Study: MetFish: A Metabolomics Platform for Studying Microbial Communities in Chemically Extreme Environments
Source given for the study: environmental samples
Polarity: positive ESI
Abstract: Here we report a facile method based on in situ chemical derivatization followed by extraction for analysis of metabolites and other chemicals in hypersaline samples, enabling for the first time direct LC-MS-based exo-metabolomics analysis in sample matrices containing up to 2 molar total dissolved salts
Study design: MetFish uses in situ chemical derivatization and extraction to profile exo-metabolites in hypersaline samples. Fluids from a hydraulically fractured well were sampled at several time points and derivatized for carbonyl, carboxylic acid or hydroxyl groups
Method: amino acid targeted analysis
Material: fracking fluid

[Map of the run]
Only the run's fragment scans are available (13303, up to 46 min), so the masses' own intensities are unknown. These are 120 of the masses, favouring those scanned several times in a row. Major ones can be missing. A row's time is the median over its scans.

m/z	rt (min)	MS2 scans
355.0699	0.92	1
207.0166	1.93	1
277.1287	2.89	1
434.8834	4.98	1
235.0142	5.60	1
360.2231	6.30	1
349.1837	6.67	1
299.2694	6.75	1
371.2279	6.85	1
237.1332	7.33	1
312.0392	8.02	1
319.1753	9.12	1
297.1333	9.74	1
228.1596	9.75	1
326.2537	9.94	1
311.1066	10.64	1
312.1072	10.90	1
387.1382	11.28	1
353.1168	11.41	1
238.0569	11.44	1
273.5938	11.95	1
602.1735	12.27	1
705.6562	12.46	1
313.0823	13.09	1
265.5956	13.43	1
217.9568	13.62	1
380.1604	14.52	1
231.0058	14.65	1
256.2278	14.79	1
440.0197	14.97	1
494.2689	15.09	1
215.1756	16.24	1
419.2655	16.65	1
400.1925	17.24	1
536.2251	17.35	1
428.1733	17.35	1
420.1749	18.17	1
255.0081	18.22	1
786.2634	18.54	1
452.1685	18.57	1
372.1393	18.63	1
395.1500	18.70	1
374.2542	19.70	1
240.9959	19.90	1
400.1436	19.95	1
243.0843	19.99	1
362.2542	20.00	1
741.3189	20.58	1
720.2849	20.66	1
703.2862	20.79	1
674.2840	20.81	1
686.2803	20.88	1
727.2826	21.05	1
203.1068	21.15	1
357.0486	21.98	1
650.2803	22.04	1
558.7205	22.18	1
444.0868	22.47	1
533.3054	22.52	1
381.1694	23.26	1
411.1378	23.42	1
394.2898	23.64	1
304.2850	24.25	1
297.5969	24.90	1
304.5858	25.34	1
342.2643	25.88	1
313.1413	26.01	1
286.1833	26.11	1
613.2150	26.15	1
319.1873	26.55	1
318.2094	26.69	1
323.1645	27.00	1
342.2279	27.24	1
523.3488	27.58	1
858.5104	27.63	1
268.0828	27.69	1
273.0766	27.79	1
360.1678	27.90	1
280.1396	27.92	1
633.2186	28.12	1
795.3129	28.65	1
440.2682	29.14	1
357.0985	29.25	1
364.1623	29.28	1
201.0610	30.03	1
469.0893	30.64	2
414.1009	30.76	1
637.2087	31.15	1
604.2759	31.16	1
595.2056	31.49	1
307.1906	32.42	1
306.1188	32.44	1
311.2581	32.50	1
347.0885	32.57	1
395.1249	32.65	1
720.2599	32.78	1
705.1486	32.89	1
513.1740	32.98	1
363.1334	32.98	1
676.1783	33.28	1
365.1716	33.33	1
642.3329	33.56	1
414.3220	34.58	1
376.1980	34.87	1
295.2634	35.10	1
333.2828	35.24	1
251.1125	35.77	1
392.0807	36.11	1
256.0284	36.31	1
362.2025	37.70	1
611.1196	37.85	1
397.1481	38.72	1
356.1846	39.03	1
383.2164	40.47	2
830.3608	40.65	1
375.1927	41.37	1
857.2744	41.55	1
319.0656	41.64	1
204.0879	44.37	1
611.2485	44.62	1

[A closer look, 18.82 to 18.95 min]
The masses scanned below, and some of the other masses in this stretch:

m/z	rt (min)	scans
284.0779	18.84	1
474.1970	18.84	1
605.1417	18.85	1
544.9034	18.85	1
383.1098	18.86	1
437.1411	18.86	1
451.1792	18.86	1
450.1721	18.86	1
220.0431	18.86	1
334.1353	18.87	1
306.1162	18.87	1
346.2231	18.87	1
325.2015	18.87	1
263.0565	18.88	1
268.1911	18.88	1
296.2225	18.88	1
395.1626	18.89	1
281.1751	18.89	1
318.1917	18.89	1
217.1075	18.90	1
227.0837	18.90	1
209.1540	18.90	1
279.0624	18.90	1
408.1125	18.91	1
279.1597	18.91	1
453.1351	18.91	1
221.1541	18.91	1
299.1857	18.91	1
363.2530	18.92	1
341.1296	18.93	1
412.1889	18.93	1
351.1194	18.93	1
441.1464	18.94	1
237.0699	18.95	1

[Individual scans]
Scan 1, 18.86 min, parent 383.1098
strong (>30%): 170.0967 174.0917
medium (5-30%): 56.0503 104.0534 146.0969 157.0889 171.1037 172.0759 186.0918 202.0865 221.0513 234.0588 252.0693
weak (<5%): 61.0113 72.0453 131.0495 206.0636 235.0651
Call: Tentatively CSCCC(NS(=O)(=O)c1cccc2c(N(C)C)cccc12)C(=O)O (C17H22N2O4S2, [M+H]+). Confidence 0.59.
Fragment ions:
- 56.0503: C3H6N+
- 104.0534: C4H10NS+
- 131.0495: C9H7O+
- 146.0969: C10H12N+
- 172.0759: C11H10NO+
- 186.0918: C12H12NO+ (C5H11NO3S2 lost)
- 202.0865: C12H12NO2+ (C5H11NO2S2 lost)
- 234.0588: C12H12NO2S+ (C5H11NO2S lost)
- 252.0693: C12H14NO3S+ (C5H9NOS lost)
Ranked candidates for C17H22N2O4S2 [M+H]+:
- 0.59 CSCCC(NS(=O)(=O)c1cccc2c(N(C)C)cccc12)C(=O)O
- 0.41 not listed

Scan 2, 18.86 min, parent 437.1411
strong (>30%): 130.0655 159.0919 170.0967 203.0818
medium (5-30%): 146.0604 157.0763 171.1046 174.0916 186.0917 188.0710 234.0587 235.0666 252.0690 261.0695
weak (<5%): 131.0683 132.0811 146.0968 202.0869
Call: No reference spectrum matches. No confident formula. Fragments with one fitting formula: 159.0919 C10H11N2+, 157.0763 C10H9N2+, 130.0655 C9H8N+.

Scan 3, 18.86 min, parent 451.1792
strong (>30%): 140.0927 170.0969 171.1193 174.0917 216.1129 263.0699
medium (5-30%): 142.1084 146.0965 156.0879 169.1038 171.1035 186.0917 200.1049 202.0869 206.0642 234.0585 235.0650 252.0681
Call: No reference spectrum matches. No confident formula. Fragments with one fitting formula: 146.0965 C10H12N+.

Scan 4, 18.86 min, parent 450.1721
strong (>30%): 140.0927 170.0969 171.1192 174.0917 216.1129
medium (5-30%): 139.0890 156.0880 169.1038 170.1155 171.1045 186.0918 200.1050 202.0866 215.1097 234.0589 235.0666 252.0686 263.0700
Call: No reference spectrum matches. No confident formula.

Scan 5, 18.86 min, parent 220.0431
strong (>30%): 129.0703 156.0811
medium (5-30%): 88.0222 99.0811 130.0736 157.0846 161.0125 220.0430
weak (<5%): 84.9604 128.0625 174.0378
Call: The ion is C11H10NO2S+. Confidence 0.92.
Fragment ions:
- 88.0222: C3H6NS+ (C8H4O2 lost)
- 129.0703: C10H9+ (CHNO2S lost)
- 156.0811: C11H10N+ (O2S lost)
- 220.0430: C11H10NO2S+ (precursor)

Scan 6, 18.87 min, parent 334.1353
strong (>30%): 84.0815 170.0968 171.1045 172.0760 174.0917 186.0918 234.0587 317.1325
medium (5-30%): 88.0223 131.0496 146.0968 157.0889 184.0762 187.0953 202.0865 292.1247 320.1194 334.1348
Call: Probably not a sample metabolite as such: calcium adduct ion, CaC11H26N4O3S+. Confidence 0.66.

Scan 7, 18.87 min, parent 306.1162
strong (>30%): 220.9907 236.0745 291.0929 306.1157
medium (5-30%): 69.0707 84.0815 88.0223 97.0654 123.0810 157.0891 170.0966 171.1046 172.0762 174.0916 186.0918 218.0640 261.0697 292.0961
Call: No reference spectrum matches. No confident formula. Fragments with one fitting formula: 123.0810 C8H11O+, 97.0654 C6H9O+, 84.0815 C5H10N+, 69.0707 C5H9+.

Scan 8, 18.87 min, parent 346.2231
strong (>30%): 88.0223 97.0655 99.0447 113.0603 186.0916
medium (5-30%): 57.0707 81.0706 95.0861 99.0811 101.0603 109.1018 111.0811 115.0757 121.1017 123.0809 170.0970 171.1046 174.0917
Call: Tentative composition C17H32NO6+. Confidence 0.51.
Fragment ions:
- 57.0707: C4H9+
- 81.0706: C6H9+
- 95.0861: C7H11+
- 97.0655: C6H9O+
- 99.0447: C5H7O2+
- 99.0811: C6H11O+
- 101.0603: C5H9O2+
- 109.1018: C8H13+
- 111.0811: C7H11O+
- 113.0603: C6H9O2+
- 115.0757: C6H11O2+
- 121.1017: C9H13+
- 123.0809: C8H11O+
- 186.0916: C12H12NO+

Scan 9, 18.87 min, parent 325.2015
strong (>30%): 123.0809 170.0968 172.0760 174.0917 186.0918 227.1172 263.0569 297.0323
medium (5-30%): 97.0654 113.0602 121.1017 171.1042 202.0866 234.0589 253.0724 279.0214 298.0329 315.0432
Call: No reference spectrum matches. No confident formula. Fragments with one fitting formula: 123.0809 C8H11O+, 121.1017 C9H13+, 113.0602 C6H9O2+, 97.0654 C6H9O+.

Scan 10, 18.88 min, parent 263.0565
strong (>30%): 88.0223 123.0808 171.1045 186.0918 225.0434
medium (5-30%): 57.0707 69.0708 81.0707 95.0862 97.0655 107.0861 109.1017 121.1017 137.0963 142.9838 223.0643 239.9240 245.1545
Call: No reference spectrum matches. No confident formula. Fragments with one fitting formula: 123.0808 C8H11O+, 57.0707 C4H9+.

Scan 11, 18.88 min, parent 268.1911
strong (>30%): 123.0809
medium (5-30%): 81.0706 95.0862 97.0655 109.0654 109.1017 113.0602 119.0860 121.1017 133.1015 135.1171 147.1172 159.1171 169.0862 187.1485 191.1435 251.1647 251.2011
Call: C15H26NO3+; most likely C15H22O3 as [M+NH4]+. No structure assigned. Confidence 0.98.
Fragment ions:
- 81.0706: C6H9+ (C9H17NO3 lost)
- 95.0862: C7H11+ (C8H15NO3 lost)
- 97.0655: C6H9O+ (C9H17NO2 lost)
- 109.0654: C7H9O+ (C8H17NO2 lost)
- 109.1017: C8H13+ (C7H13NO3 lost)
- 113.0602: C6H9O2+ (C9H17NO lost)
- 119.0860: C9H11+ (C6H15NO3 lost)
- 121.1017: C9H13+ (C6H13NO3 lost)
- 123.0809: C8H11O+ (C7H15NO2 lost)
- 133.1015: C10H13+ (C5H13NO3 lost)
- 135.1171: C10H15+ (C5H11NO3 lost)
- 147.1172: C11H15+ (C4H11NO3 lost)
- 159.1171: C12H15+
- 169.0862: C9H13O3+ (C6H13N lost)
- 187.1485: C14H19+
- 191.1435: C13H19O+ (C2H7NO2 lost)
- 251.1647: C15H23O3+ (NH3 lost)

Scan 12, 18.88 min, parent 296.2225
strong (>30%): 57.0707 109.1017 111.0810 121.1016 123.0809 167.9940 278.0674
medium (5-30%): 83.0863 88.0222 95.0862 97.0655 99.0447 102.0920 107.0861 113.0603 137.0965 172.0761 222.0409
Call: Tentative composition C17H30NO3+. Confidence 0.86.
Fragment ions:
- 57.0707: C4H9+
- 83.0863: C6H11+
- 95.0862: C7H11+
- 97.0655: C6H9O+ (C11H21NO2 lost)
- 99.0447: C5H7O2+ (C12H23NO lost)
- 107.0861: C8H11+ (C9H19NO3 lost)
- 109.1017: C8H13+ (C9H17NO3 lost)
- 111.0810: C7H11O+ (C10H19NO2 lost)
- 113.0603: C6H9O2+ (C11H21NO lost)
- 121.1016: C9H13+ (C8H17NO3 lost)
- 123.0809: C8H11O+ (C9H19NO2 lost)
- 137.0965: C9H13O+ (C8H17NO2 lost)

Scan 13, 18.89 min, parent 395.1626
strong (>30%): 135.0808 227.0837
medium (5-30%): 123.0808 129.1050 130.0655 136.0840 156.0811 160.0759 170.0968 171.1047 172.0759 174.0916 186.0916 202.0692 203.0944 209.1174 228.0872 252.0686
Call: Tentatively CC(C)(c1ccc(OCC(O)CO)cc1)c1ccc(OCC(O)CCl)cc1 (C21H27ClO5, [M+H]+). Confidence 0.62.
Fragment ions:
- 123.0808: C8H11O+
- 135.0808: C9H11O+
- 209.1174: C12H17O3+ (C9H11ClO2 lost)
- 227.0837: C12H16ClO2+ (C9H12O3 lost)
Ranked candidates for C21H27ClO5 [M+H]+:
- 0.62 CC(C)(c1ccc(OCC(O)CO)cc1)c1ccc(OCC(O)CCl)cc1
- 0.07 CC(C)(c1ccc(OCC(O)CO)cc1)c1ccc(OCC(Cl)CO)cc1
- 0.03 CC(C)(c1ccc(OCC(O)CO)cc1)c1ccccc1OCC(O)CCl
- 0.28 not listed

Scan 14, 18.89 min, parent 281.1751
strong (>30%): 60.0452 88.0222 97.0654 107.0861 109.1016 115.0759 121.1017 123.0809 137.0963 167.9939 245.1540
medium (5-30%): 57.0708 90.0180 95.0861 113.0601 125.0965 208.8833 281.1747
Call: The ion is C16H25O4+. Confidence 0.97.
Fragment ions:
- 57.0708: C4H9+
- 95.0861: C7H11+ (C9H14O4 lost)
- 97.0654: C6H9O+ (C10H16O3 lost)
- 107.0861: C8H11+ (C8H14O4 lost)
- 109.1016: C8H13+ (C8H12O4 lost)
- 113.0601: C6H9O2+ (C10H16O2 lost)
- 115.0759: C6H11O2+ (C10H14O2 lost)
- 121.1017: C9H13+ (C7H12O4 lost)
- 123.0809: C8H11O+ (C8H14O3 lost)
- 125.0965: C8H13O+ (C8H12O3 lost)
- 137.0963: C9H13O+ (C7H12O3 lost)
- 245.1540: C16H21O2+ (2 H2O lost)
- 281.1747: C16H25O4+ (precursor)

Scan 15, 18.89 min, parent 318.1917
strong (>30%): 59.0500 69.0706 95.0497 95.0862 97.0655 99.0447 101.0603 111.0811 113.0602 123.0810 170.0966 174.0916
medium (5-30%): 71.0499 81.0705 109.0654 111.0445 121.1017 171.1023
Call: The ion is C15H28NO6+. Confidence 0.96.
Fragment ions:
- 59.0500: C3H7O+
- 69.0706: C5H9+
- 71.0499: C4H7O+
- 81.0705: C6H9+
- 95.0497: C6H7O+
- 95.0862: C7H11+
- 97.0655: C6H9O+
- 99.0447: C5H7O2+
- 101.0603: C5H9O2+
- 109.0654: C7H9O+
- 111.0445: C6H7O2+
- 111.0811: C7H11O+
- 113.0602: C6H9O2+
- 121.1017: C9H13+ (C6H15NO6 lost)
- 123.0810: C8H11O+ (C7H17NO5 lost)

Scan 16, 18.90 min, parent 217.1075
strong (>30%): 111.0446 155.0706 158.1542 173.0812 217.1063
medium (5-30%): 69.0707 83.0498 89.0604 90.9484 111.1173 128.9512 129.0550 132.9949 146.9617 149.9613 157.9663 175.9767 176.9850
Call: Tentative composition C10H17O5+. This spectrum alone may not be enough to confirm it.

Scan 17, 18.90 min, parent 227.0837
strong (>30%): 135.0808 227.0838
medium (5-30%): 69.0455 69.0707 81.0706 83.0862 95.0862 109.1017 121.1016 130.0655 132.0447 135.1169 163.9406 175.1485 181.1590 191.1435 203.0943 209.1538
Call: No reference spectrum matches. Ranked ion formulas (unconfirmed): C12H16ClO2+, score 0.29; C11H16O3P+, score 0.24. Fragments with one fitting formula: 135.1169 C10H15+, 130.0655 C9H8N+, 121.1016 C9H13+, 109.1017 C8H13+, 95.0862 C7H11+, 83.0862 C6H11+, 81.0706 C6H9+, 69.0707 C5H9+, 69.0455 C3H5N2+.

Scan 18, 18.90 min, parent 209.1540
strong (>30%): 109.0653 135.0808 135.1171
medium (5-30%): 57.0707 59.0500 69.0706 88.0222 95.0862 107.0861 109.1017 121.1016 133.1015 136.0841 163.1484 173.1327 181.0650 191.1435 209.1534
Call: The ion is C13H21O2+. Confidence 1.00.
Fragment ions:
- 57.0707: C4H9+ (C9H12O2 lost)
- 59.0500: C3H7O+ (C10H14O lost)
- 69.0706: C5H9+ (C8H12O2 lost)
- 95.0862: C7H11+ (C6H10O2 lost)
- 107.0861: C8H11+ (C5H10O2 lost)
- 109.0653: C7H9O+ (C6H12O lost)
- 109.1017: C8H13+ (C5H8O2 lost)
- 121.1016: C9H13+ (C4H8O2 lost)
- 133.1015: C10H13+ (C3H8O2 lost)
- 135.0808: C9H11O+ (C4H10O lost)
- 135.1171: C10H15+ (C3H6O2 lost)
- 163.1484: C12H19+ (CH2O2 lost)
- 173.1327: C13H17+ (2 H2O lost)
- 191.1435: C13H19O+ (H2O lost)
- 209.1534: C13H21O2+ (precursor)

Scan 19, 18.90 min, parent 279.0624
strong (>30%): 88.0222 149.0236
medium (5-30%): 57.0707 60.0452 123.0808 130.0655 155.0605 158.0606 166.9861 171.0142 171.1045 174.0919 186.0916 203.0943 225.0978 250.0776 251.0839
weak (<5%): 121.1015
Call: Tentative composition C13H15N2OS2+. Confidence 0.53.
Fragment ions:
- 57.0707: C4H9+
- 60.0452: C2H6NO+
- 88.0222: C3H6NS+ (C10H9NOS lost)
- 121.1015: C9H13+ (C4H2N2OS2 lost)
- 123.0808: C8H11O+ (C5H4N2S2 lost)
- 130.0655: C9H8N+ (C4H7NOS2 lost)
- 155.0605: C10H7N2+ (C3H8OS2 lost)
- 158.0606: C10H8NO+ (C3H7NS2 lost)
- 186.0916: C12H12NO+ (CH3NS2 lost)

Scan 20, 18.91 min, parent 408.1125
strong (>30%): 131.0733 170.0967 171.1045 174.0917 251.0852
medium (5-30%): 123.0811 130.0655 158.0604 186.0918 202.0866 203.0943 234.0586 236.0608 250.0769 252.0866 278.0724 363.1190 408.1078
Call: Probably not a sample metabolite as such: calcium adduct ion, CaC13H26N3O7S+. Confidence 0.56.

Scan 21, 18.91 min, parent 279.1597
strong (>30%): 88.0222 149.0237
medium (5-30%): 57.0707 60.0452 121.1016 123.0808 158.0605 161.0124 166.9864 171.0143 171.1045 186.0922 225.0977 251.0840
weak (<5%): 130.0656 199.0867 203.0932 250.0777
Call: Tentative composition C16H23O4+. Much of the strong signal is not assigned to this ion.

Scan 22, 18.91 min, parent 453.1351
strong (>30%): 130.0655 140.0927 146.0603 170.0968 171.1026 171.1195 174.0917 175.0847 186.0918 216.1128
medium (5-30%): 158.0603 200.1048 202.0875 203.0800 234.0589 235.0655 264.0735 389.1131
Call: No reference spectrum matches. No confident formula. Fragments with one fitting formula: 130.0655 C9H8N+.

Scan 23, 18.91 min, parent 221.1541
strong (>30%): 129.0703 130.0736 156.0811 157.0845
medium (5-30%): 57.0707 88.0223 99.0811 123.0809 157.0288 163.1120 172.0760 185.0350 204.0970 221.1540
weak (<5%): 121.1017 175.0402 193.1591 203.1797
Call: Tentative composition C14H21O2+. Much of the strong signal is not assigned to this ion.

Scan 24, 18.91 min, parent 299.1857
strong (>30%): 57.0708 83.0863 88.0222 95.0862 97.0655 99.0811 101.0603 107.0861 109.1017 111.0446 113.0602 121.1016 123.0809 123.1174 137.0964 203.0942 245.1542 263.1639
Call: C16H27O5+; most likely C16H26O5 as [M+H]+. No structure assigned. Confidence 0.72.
Fragment ions:
- 57.0708: C4H9+
- 83.0863: C6H11+
- 95.0862: C7H11+
- 97.0655: C6H9O+
- 99.0811: C6H11O+
- 101.0603: C5H9O2+ (C11H18O3 lost)
- 107.0861: C8H11+ (C8H16O5 lost)
- 109.1017: C8H13+ (C8H14O5 lost)
- 111.0446: C6H7O2+ (C10H20O3 lost)
- 113.0602: C6H9O2+ (C10H18O3 lost)
- 121.1016: C9H13+ (C7H14O5 lost)
- 123.0809: C8H11O+ (C8H16O4 lost)
- 123.1174: C9H15+ (C7H12O5 lost)
- 137.0964: C9H13O+ (C7H14O4 lost)
- 245.1542: C16H21O2+ (3 H2O lost)
Ranked candidates for C16H26O5 [M+H]+:
- 0.09 CC1CCC2(C)C(C)C(O)OC3OC4(C)CCC1C32OO4
- 0.03 CC1CCC2C(C)C(O)OC3OC4(C)CCC1C32COO4
- 0.03 CC1CCC2C(C)C(CO)OC3OC4(C)CCC1C32OO4
- 0.85 not listed

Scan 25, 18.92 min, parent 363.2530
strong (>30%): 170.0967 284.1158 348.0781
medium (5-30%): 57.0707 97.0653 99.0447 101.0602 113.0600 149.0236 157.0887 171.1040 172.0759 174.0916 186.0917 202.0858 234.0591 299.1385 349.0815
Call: The ion is C22H35O4+. A better scan would help confirm this.

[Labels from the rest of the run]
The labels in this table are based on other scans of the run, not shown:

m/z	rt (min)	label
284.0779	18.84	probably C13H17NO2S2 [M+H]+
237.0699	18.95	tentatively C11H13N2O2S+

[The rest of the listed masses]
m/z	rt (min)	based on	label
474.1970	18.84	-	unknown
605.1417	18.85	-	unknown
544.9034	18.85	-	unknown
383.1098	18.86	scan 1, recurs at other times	tentatively CSCCC(NS(=O)(=O)c1cccc2c(N(C)C)cccc12)C(=O)O, C17H22N2O4S2 [M+H]+ (perhaps background, or a peak's tail)
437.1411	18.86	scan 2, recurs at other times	unknown (perhaps background, or a peak's tail)
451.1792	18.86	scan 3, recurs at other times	unknown (perhaps background, or a peak's tail)
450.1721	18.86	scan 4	unknown
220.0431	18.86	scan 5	C11H10NO2S+
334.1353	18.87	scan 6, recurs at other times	probably a calcium adduct ion (perhaps background, or a peak's tail)
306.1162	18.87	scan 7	unknown
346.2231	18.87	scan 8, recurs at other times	tentatively C17H32NO6+ (perhaps background, or a peak's tail)
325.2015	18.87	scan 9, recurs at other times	unknown (perhaps background, or a peak's tail)
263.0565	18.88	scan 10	unknown
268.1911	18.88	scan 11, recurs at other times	probably C15H22O3 [M+NH4]+ (perhaps background, or a peak's tail)
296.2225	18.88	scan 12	tentatively C17H30NO3+
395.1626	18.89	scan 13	tentatively CC(C)(c1ccc(OCC(O)CO)cc1)c1ccc(OCC(O)CCl)cc1, C21H27ClO5 [M+H]+
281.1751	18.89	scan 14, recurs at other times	C16H25O4+ (perhaps background, or a peak's tail)
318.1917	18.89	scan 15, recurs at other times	C15H28NO6+ (perhaps background, or a peak's tail)
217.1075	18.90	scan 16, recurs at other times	tentatively C10H17O5+ (perhaps background, or a peak's tail)
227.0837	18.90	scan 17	unknown
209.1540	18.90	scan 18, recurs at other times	C13H21O2+ (perhaps background, or a peak's tail)
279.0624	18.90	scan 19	tentatively C13H15N2OS2+
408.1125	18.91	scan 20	probably a calcium adduct ion
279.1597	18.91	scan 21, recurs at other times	tentatively C16H23O4+ (the spectrum may be mixed) (perhaps background, or a peak's tail)
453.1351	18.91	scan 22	unknown
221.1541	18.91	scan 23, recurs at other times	tentatively C14H21O2+ (the spectrum may be mixed) (perhaps background, or a peak's tail)
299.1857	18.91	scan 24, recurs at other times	probably C16H26O5 [M+H]+ (perhaps background, or a peak's tail)
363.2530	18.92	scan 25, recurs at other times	probably C22H35O4+ (perhaps background, or a peak's tail)
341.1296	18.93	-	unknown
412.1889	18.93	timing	probably [M+NH4]+ of the molecule that gives 395.1626 (tentatively CC(C)(c1ccc(OCC(O)CO)cc1)c1ccc(OCC(O)CCl)cc1)
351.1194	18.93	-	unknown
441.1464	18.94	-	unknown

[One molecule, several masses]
- At 18.89 min, 2 masses probably come from one molecule, tentatively CC(C)(c1ccc(OCC(O)CO)cc1)c1ccc(OCC(O)CCl)cc1 (C21H27ClO5): 395.1626 [M+H]+ and 412.1889 [M+NH4]+.